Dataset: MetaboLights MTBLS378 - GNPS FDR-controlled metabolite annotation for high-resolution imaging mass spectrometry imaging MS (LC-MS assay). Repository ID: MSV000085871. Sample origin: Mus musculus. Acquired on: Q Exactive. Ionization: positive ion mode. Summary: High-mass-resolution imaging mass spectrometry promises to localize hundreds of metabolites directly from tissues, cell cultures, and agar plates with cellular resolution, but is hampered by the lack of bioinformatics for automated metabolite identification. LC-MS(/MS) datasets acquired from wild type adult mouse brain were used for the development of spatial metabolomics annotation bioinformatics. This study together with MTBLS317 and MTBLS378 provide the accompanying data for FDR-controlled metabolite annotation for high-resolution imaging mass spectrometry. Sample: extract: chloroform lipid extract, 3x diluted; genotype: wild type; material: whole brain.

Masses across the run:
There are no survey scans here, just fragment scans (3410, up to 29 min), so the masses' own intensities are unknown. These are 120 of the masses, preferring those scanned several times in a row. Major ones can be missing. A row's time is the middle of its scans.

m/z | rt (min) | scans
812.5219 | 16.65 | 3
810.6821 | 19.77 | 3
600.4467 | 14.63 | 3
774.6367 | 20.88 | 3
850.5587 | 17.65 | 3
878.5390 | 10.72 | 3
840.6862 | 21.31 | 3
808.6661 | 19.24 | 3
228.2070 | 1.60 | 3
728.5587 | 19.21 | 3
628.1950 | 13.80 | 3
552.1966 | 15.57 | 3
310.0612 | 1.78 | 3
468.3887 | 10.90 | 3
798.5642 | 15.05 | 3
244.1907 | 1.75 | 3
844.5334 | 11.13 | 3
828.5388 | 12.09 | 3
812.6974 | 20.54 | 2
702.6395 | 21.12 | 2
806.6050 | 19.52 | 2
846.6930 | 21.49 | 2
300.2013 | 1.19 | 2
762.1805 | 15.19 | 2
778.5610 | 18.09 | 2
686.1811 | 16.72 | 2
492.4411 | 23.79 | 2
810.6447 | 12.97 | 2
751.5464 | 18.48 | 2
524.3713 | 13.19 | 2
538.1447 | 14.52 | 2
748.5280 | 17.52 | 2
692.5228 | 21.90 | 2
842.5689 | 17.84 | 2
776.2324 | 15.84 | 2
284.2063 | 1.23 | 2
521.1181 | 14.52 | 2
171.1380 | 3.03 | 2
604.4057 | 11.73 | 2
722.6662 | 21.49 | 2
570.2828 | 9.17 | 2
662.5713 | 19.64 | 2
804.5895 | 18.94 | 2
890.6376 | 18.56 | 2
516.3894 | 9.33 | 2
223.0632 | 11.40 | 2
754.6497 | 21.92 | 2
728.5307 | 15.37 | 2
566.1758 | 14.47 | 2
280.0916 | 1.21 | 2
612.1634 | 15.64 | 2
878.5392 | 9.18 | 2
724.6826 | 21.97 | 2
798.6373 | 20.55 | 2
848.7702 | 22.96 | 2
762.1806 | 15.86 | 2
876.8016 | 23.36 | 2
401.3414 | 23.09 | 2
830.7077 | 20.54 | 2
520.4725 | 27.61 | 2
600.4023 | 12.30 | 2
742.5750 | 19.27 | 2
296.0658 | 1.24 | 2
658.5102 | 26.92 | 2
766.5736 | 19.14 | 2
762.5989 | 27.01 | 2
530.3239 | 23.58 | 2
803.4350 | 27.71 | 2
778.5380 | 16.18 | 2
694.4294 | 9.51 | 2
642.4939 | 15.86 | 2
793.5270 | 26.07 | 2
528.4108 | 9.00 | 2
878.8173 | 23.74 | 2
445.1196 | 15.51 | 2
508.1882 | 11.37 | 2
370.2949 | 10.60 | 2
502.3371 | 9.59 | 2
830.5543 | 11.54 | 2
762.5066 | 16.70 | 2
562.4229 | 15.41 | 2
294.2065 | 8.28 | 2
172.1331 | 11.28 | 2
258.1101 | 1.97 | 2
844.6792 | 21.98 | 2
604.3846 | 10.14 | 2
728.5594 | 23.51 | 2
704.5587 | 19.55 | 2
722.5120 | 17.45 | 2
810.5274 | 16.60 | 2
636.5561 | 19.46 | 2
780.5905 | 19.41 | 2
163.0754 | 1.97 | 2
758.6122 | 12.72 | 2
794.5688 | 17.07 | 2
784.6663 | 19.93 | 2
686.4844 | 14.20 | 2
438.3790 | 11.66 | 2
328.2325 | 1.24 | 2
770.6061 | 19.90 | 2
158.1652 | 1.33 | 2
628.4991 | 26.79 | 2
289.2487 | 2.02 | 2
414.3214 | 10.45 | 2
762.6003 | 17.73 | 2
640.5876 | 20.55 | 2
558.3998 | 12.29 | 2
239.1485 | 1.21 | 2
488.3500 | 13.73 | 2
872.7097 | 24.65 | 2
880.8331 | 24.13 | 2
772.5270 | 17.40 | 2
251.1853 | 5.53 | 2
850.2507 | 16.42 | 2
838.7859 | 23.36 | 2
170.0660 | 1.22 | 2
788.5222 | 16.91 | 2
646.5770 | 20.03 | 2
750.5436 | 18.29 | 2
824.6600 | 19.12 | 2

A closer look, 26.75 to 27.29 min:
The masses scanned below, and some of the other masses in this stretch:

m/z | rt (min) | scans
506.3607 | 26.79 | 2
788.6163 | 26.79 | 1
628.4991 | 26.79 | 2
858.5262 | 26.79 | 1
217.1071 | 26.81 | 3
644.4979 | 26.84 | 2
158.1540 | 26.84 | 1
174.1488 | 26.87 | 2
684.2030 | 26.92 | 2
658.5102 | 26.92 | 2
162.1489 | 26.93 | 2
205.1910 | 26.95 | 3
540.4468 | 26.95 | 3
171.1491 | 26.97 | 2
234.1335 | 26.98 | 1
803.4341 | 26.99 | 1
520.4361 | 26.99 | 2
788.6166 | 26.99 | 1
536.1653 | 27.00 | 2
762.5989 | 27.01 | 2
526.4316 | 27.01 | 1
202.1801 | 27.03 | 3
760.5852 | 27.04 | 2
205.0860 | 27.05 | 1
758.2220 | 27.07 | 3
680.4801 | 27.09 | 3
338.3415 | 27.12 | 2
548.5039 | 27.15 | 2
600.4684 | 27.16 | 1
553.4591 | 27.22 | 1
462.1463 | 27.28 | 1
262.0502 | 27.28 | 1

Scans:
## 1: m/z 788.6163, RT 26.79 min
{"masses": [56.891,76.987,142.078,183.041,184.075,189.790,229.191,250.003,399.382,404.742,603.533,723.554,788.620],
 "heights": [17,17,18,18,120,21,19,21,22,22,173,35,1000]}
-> Fragments are those of a phosphatidylcholine. Mass fits PC 36:1, C44H86NO8P, as [M+H]+.
Peak formulas, by exact mass:
- 183.041 = C5H12O5P+
- 399.382 = C25H51O3+
- 603.533 = C39H71O4+
- 788.620 = C44H87NO8P+ (precursor)

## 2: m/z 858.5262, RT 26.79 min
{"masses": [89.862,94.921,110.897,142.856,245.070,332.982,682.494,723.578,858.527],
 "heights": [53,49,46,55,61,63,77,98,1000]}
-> C46H78NNaO10P+; most likely C46H78NO10P as [M+Na]+. No structure assigned. Estimated probability 0.88. Likely class: Glycerophospholipids. A better scan would help confirm this.
Peak formulas, by exact mass:
- 682.494 = C40H70NNaO4P+
- 858.527 = C46H78NNaO10P+ (precursor)

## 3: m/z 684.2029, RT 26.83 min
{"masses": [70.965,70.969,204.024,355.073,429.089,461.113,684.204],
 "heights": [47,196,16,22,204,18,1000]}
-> Likely siloxane background ion. A better scan would help confirm this. Estimated probability 0.93.

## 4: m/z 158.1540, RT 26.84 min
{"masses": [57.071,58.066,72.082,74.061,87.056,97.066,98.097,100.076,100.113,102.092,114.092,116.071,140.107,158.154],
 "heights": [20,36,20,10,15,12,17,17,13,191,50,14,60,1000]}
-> C9H20NO+; most likely C9H19NO as [M+H]+. No structure assigned. Estimated probability 0.97.
Peak formulas, by exact mass:
- 57.071 = C4H9+
- 58.066 = C3H8N+
- 72.082 = C4H10N+ (C5H10O lost)
- 74.061 = C3H8NO+ (C6H12 lost)
- 98.097 = C6H12N+ (C3H8O lost)
- 100.076 = C5H10NO+ (C4H10 lost)
- 100.113 = C6H14N+ (C3H6O lost)
- 102.092 = C5H12NO+ (C4H8 lost)
- 114.092 = C6H12NO+ (C3H8 lost)
- 158.154 = C9H20NO+ (precursor)

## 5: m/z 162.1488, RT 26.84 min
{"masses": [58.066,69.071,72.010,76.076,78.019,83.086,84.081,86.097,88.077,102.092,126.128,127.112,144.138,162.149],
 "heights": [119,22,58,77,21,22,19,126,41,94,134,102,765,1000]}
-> The ion is C8H20NO2+. Estimated probability 0.99.
Peak formulas, by exact mass:
- 58.066 = C3H8N+
- 76.076 = C3H10NO+ (C5H10O lost)
- 86.097 = C5H12N+ (C3H8O2 lost)
- 88.077 = C4H10NO+ (C4H10O lost)
- 102.092 = C5H12NO+ (C3H8O lost)
- 126.128 = C8H16N+ (2 H2O lost)
- 127.112 = C8H15O+ (H2O + NH3 lost)
- 144.138 = C8H18NO+ (H2O lost)
- 162.149 = C8H20NO2+ (precursor)

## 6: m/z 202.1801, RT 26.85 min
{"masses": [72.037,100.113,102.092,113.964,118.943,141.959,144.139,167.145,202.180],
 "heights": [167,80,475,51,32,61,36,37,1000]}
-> The ion is C11H24NO2+. Estimated probability 0.99.
Peak formulas, by exact mass:
- 100.113 = C6H14N+
- 102.092 = C5H12NO+
- 144.139 = C8H18NO+ (C3H6O lost)
- 202.180 = C11H24NO2+ (precursor)
Chance of each structure:
- 18% Cyclohexyl isovalerate, CC(C)CC(=O)OC1CCCCC1 as [M+NH4]+
- 4% 4-Hydroxy-1-(2-hydroxyethyl)-2,2,6,6-tetramethylpiperidine, CC1(C)CC(O)CC(C)(C)N1CCO as [M+H]+
- 3% 2-Hexenyl 2-methylbutyrate, CCCC=CCOC(=O)C(C)CC as [M+NH4]+
- 75% something else

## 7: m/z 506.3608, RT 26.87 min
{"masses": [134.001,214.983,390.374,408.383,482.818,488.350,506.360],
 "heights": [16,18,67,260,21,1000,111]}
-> C26H53NO6P+; most likely C26H52NO6P as [M+H]+. No structure assigned. Estimated probability 0.84. Likely class: Sphingolipids.
Peak formulas, by exact mass:
- 408.383 = C26H50NO2+ (H3PO4 lost)
- 488.350 = C26H51NO5P+ (H2O lost)
- 506.360 = C26H53NO6P+ (precursor)

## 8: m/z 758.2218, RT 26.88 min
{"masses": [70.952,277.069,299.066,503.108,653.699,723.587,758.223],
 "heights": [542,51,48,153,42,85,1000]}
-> Likely siloxane background ion. A better scan would help confirm this. Estimated probability 0.93.

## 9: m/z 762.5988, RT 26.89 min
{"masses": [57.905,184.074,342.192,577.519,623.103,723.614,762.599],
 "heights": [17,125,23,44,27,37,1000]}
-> phosphatidylcholine; PC 34:0; C42H84NO8P; [M+H]+.
Peak formulas, by exact mass:
- 184.074 = C5H15NO4P+
- 577.519 = C37H69O4+
- 762.599 = C42H85NO8P+ (precursor)

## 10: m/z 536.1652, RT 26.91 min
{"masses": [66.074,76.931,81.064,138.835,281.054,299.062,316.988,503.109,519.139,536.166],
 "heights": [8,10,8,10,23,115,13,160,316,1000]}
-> Likely siloxane background ion. A better scan would help confirm this. Estimated probability 0.93.

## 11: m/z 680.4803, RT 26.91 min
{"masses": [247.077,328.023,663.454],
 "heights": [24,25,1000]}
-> Tentatively Tris(2,4-di-tert-butylphenyl)phosphate, CC(C)(C)c1ccc(OP(=O)(Oc2ccc(C(C)(C)C)cc2C(C)(C)C)Oc2ccc(C(C)(C)C)cc2C(C)(C)C)c(C(C)(C)C)c1 (C42H63O4P, [M+NH4]+). A better scan would help confirm this. Estimated probability 0.67.
Peak formulas, by exact mass:
- 663.454 = C42H64O4P+ (NH3 lost)
Chance of each structure for C42H63O4P [M+NH4]+:
- 67% Tris(2,4-di-tert-butylphenyl)phosphate, CC(C)(C)c1ccc(OP(=O)(Oc2ccc(C(C)(C)C)cc2C(C)(C)C)Oc2ccc(C(C)(C)C)cc2C(C)(C)C)c(C(C)(C)C)c1
- 33% something else

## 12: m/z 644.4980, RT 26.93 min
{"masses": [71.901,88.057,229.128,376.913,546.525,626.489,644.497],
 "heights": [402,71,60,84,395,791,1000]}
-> Likely the lipid CerP 36:2;O2 (C36H70NO6P, [M+H]+). A better scan would help confirm this. Estimated probability 0.74.
Peak formulas, by exact mass:
- 546.525 = C36H68NO2+ (H3PO4 lost)
- 626.489 = C36H69NO5P+ (H2O lost)
- 644.497 = C36H71NO6P+ (precursor)

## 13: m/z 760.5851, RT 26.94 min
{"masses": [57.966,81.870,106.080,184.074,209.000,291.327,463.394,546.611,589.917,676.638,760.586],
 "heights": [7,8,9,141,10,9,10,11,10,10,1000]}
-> PC 34:1, C42H82NO8P, [M+H]+; phosphatidylcholine by its class-specific fragments.
Peak formulas, by exact mass:
- 184.074 = C5H15NO4P+
- 209.000 = C9H6O4P+
- 463.394 = C26H56O4P+
- 760.586 = C42H83NO8P+ (precursor)

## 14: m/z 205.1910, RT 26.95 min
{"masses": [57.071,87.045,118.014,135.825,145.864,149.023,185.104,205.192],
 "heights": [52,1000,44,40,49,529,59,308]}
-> Small ions: 57.071 C4H9+.

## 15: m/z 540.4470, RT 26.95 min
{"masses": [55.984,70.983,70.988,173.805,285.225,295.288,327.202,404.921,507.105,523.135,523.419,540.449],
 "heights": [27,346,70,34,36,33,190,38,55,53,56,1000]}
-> Tentative composition C28H62NO8+. A better scan would help confirm this.

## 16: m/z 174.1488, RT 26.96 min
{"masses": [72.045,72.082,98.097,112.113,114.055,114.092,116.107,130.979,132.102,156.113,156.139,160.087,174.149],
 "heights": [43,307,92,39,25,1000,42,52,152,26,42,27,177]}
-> C9H20NO2+; most likely C9H19NO2 as [M+H]+. No structure assigned. Estimated probability 0.98.
Peak formulas, by exact mass:
- 72.045 = C3H6NO+
- 72.082 = C4H10N+
- 98.097 = C6H12N+ (C3H8O2 lost)
- 114.092 = C6H12NO+ (C3H8O lost)
- 116.107 = C6H14NO+ (C3H6O lost)
- 132.102 = C6H14NO2+ (C3H6 lost)
- 156.139 = C9H18NO+ (H2O lost)
- 174.149 = C9H20NO2+ (precursor)
Chance of each structure for C9H19NO2 [M+H]+:
- 14% CC(=O)CC(C)NC(C)(C)CO (in silico)
- 86% something else

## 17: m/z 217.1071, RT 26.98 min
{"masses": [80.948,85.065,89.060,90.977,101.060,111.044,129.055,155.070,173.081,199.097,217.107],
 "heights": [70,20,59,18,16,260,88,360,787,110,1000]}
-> The ion is C10H17O5+. Estimated probability 0.93.
Peak formulas, by exact mass:
- 89.060 = C4H9O2+
- 111.044 = C6H7O2+
- 129.055 = C6H9O3+ (C4H8O2 lost)
- 155.070 = C8H11O3+ (C2H6O2 lost)
- 173.081 = C8H13O4+ (C2H4O lost)
- 199.097 = C10H15O4+ (H2O lost)
- 217.107 = C10H17O5+ (precursor)

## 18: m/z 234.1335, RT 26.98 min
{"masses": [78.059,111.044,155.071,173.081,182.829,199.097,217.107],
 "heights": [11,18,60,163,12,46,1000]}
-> The ion is C10H20NO5+. Estimated probability 1.00.
Peak formulas, by exact mass:
- 155.071 = C8H11O3+
- 173.081 = C8H13O4+ (C2H7NO lost)
- 199.097 = C10H15O4+ (H2O + NH3 lost)
- 217.107 = C10H17O5+ (NH3 lost)

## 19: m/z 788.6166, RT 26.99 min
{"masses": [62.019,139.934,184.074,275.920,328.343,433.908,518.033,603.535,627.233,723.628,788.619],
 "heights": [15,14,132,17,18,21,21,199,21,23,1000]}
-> phosphatidylcholine; PC 36:1; C44H86NO8P; [M+H]+.
Peak formulas, by exact mass:
- 184.074 = C5H15NO4P+
- 603.535 = C39H71O4+
- 788.619 = C44H87NO8P+ (precursor)

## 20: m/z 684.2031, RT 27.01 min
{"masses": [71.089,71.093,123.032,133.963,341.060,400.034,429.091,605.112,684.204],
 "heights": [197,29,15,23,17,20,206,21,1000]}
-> Likely siloxane background ion. A better scan would help confirm this. Estimated probability 0.93.

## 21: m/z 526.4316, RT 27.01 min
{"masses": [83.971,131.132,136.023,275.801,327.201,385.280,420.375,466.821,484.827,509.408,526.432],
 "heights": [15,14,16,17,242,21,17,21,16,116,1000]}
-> C27H60NO8+; most likely C27H56O8 as [M+NH4]+. No structure assigned. Estimated probability 0.86. Likely class: Organooxygen compounds. A better scan would help confirm this.
Peak formulas, by exact mass:
- 327.201 = C14H31O8+
- 509.408 = C27H57O8+ (NH3 lost)
- 526.432 = C27H60NO8+ (precursor)

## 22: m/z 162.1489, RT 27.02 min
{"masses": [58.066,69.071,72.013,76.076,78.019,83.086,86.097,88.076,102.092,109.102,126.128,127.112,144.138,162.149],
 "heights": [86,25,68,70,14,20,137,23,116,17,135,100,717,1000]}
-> The ion is C8H20NO2+. Estimated probability 0.99.
Peak formulas, by exact mass:
- 58.066 = C3H8N+
- 76.076 = C3H10NO+ (C5H10O lost)
- 86.097 = C5H12N+ (C3H8O2 lost)
- 102.092 = C5H12NO+ (C3H8O lost)
- 126.128 = C8H16N+ (2 H2O lost)
- 127.112 = C8H15O+ (H2O + NH3 lost)
- 144.138 = C8H18NO+ (H2O lost)
- 162.149 = C8H20NO2+ (precursor)

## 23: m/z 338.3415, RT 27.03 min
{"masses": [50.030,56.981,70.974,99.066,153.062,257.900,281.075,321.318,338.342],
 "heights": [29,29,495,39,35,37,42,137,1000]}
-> The ion is C22H44NO+. A better scan would help confirm this.

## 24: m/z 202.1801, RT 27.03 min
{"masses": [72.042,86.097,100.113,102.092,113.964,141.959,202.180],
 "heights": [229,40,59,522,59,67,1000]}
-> The ion is C11H24NO2+. Estimated probability 0.99.
Peak formulas, by exact mass:
- 86.097 = C5H12N+
- 100.113 = C6H14N+
- 102.092 = C5H12NO+
- 202.180 = C11H24NO2+ (precursor)
Chance of each structure:
- 18% Cyclohexyl isovalerate, CC(C)CC(=O)OC1CCCCC1 as [M+NH4]+
- 4% 4-Hydroxy-1-(2-hydroxyethyl)-2,2,6,6-tetramethylpiperidine, CC1(C)CC(O)CC(C)(C)N1CCO as [M+H]+
- 3% 2-Hexenyl 2-methylbutyrate, CCCC=CCOC(=O)C(C)CC as [M+NH4]+
- 75% something else

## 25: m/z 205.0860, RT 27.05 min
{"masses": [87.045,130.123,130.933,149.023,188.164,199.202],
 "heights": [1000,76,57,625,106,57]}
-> Likely Monobutyl phthalate, CCCCOC(=O)c1ccccc1C(=O)O (C12H14O4, [M+H-H2O]+). Estimated probability 0.79.
Peak formulas, by exact mass:
- 87.045 = C4H7O2+
- 149.023 = C8H5O3+ (C4H8 lost)
Chance of each structure for C12H14O4 [M+H-H2O]+:
- 79% Monobutyl phthalate, CCCCOC(=O)c1ccccc1C(=O)O
- 21% something else

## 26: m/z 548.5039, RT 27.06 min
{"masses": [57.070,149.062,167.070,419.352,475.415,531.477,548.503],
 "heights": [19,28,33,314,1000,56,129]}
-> [M+NH4]+ of C35H62O3; probably Irganox 1076, CCCCCCCCCCCCCCCCCCOC(=O)CCc1cc(C(C)(C)C)c(O)c(C(C)(C)C)c1 or a near isomer. Estimated probability 0.75. Likely class: Fatty Acyls.
Peak formulas, by exact mass:
- 419.352 = C27H47O3+
- 475.415 = C31H55O3+ (C4H11N lost)
- 531.477 = C35H63O3+ (NH3 lost)
- 548.503 = C35H66NO3+ (precursor)

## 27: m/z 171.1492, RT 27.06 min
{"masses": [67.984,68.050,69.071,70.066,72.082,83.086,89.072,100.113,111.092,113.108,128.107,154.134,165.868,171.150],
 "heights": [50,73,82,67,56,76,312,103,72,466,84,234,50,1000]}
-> C9H19N2O+; most likely C9H18N2O as [M+H]+. No structure assigned. Estimated probability 0.83.
Peak formulas, by exact mass:
- 68.050 = C4H6N+
- 69.071 = C5H9+
- 70.066 = C4H8N+
- 72.082 = C4H10N+ (C5H9NO lost)
- 83.086 = C6H11+ (C3H8N2O lost)
- 89.072 = C3H9N2O+ (C6H10 lost)
- 100.113 = C6H14N+ (C3H5NO lost)
- 111.092 = C6H11N2+ (C3H8O lost)
- 113.108 = C6H13N2+ (C3H6O lost)
- 128.107 = C7H14NO+ (C2H5N lost)
- 171.150 = C9H19N2O+ (precursor)

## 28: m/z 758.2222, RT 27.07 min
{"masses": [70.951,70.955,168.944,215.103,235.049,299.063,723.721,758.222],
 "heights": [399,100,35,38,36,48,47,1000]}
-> Likely siloxane background ion. A better scan would help confirm this. Estimated probability 0.93.

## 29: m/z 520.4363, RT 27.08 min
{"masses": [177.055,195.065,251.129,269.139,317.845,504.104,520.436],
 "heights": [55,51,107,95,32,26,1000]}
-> Tentative composition C32H58NO4+. A better scan would help confirm this. Estimated probability 0.74.
Peak formulas, by exact mass:
- 177.055 = C10H9O3+
- 195.065 = C10H11O4+
- 251.129 = C14H19O4+
- 520.436 = C32H58NO4+ (precursor)
Chance of each structure for C32H54O4 [M+NH4]+:
- 21% Docosyl trans-ferulate, CCCCCCCCCCCCCCCCCCCCCCOC(=O)C=Cc1ccc(O)c(OC)c1
- 79% something else

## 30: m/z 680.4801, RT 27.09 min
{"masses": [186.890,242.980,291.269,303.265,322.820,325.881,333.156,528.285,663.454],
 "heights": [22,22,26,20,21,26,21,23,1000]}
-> Tentatively Tris(2,4-di-tert-butylphenyl)phosphate, CC(C)(C)c1ccc(OP(=O)(Oc2ccc(C(C)(C)C)cc2C(C)(C)C)Oc2ccc(C(C)(C)C)cc2C(C)(C)C)c(C(C)(C)C)c1 (C42H63O4P, [M+NH4]+). A better scan would help confirm this. Estimated probability 0.65.
Peak formulas, by exact mass:
- 663.454 = C42H64O4P+ (NH3 lost)
Chance of each structure for C42H63O4P [M+NH4]+:
- 65% Tris(2,4-di-tert-butylphenyl)phosphate, CC(C)(C)c1ccc(OP(=O)(Oc2ccc(C(C)(C)C)cc2C(C)(C)C)Oc2ccc(C(C)(C)C)cc2C(C)(C)C)c(C(C)(C)C)c1
- 35% something else

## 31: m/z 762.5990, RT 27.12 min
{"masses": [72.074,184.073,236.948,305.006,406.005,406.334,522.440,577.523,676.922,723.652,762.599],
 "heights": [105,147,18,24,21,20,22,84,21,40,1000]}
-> Level 3: PC 34:0 | C42H84NO8P | [M+H]+. Only the total of carbons and double bonds is known.
Peak formulas, by exact mass:
- 184.073 = C5H15NO4P+
- 406.334 = C25H44NO3+
- 577.523 = C37H69O4+
- 762.599 = C42H85NO8P+ (precursor)

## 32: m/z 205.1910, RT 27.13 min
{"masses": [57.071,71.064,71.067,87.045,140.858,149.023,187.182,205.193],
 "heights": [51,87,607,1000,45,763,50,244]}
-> Small ions: 57.071 C4H9+.

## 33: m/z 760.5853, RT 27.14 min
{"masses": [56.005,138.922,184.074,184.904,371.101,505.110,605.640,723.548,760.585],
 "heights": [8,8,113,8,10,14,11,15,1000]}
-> Lipid: PC 34:1 (C42H82NO8P, [M+H]+).
Peak formulas, by exact mass:
- 184.074 = C5H15NO4P+
- 760.585 = C42H83NO8P+ (precursor)

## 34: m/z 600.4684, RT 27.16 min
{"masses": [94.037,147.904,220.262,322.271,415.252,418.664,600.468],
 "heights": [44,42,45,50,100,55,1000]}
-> The ion is C30H66NO10+. A better scan would help confirm this.

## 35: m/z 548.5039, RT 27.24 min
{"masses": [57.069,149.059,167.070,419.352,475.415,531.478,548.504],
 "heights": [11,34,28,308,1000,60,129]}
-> The ion is C35H66NO3+. Estimated probability 1.00. Likely class: Fatty Acyls.
Peak formulas, by exact mass:
- 419.352 = C27H47O3+
- 475.415 = C31H55O3+ (C4H11N lost)
- 531.478 = C35H63O3+ (NH3 lost)
- 548.504 = C35H66NO3+ (precursor)

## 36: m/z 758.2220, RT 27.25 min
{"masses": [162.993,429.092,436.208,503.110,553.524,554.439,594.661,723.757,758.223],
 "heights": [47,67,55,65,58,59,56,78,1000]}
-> Likely siloxane background ion. A better scan would help confirm this. Estimated probability 0.93.

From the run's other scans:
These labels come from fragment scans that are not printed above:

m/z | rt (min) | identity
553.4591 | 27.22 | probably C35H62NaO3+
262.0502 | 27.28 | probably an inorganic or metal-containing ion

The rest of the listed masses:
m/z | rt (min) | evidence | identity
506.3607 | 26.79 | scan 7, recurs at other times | probably C26H52NO6P [M+H]+ (perhaps background, or a peak's tail)
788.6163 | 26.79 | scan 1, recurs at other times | PC 36:1, C44H86NO8P [M+H]+ (perhaps background, or a peak's tail)
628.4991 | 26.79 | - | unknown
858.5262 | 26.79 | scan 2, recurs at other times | probably C46H78NO10P [M+Na]+ (perhaps background, or a peak's tail)
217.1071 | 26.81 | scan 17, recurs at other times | C10H17O5+ (perhaps background, or a peak's tail)
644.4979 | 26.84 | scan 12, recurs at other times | likely CerP 36:2;O2, C36H70NO6P [M+H]+ (perhaps background, or a peak's tail)
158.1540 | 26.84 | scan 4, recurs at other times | probably C9H19NO [M+H]+ (perhaps background, or a peak's tail)
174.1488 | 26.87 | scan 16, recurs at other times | probably C9H19NO2 [M+H]+ (perhaps background, or a peak's tail)
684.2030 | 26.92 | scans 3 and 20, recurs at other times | probably a siloxane background ion (perhaps background, or a peak's tail)
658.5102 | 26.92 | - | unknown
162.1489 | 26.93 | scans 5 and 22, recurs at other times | C8H20NO2+ (perhaps background, or a peak's tail)
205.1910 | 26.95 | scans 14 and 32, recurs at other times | unknown (perhaps background, or a peak's tail)
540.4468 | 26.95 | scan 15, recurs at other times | tentatively C28H62NO8+ (perhaps background, or a peak's tail)
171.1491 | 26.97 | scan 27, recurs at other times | probably C9H18N2O [M+H]+ (perhaps background, or a peak's tail)
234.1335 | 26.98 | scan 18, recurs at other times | C10H20NO5+ (perhaps background, or a peak's tail)
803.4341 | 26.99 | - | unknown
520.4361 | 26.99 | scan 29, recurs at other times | tentatively C32H58NO4+ (perhaps background, or a peak's tail)
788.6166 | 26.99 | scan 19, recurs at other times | PC 36:1, C44H86NO8P [M+H]+ (perhaps background, or a peak's tail)
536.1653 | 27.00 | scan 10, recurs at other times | probably a siloxane background ion (perhaps background, or a peak's tail)
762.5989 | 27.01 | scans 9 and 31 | PC 34:0, C42H84NO8P [M+H]+
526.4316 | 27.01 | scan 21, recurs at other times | probably C27H56O8 [M+NH4]+ (perhaps background, or a peak's tail)
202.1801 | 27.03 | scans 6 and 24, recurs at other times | C11H24NO2+ (perhaps background, or a peak's tail)
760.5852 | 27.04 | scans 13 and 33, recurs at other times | PC 34:1, C42H82NO8P [M+H]+ (perhaps background, or a peak's tail)
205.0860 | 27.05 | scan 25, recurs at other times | likely Monobutyl phthalate, C12H14O4 [M+H-H2O]+, usually a lab contaminant (perhaps background, or a peak's tail)
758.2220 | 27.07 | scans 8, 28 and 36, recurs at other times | probably a siloxane background ion (perhaps background, or a peak's tail)
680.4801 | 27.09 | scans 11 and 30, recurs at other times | tentatively Tris(2,4-di-tert-butylphenyl)phosphate, C42H63O4P [M+NH4]+, usually a lab contaminant (perhaps background, or a peak's tail)
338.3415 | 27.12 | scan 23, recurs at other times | probably C22H44NO+ (perhaps background, or a peak's tail)
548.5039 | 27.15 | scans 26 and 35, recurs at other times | likely Irganox 1076 or an isomer, C35H62O3 [M+NH4]+, usually a lab contaminant (perhaps background, or a peak's tail)
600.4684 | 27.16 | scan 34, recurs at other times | probably C30H66NO10+ (perhaps background, or a peak's tail)
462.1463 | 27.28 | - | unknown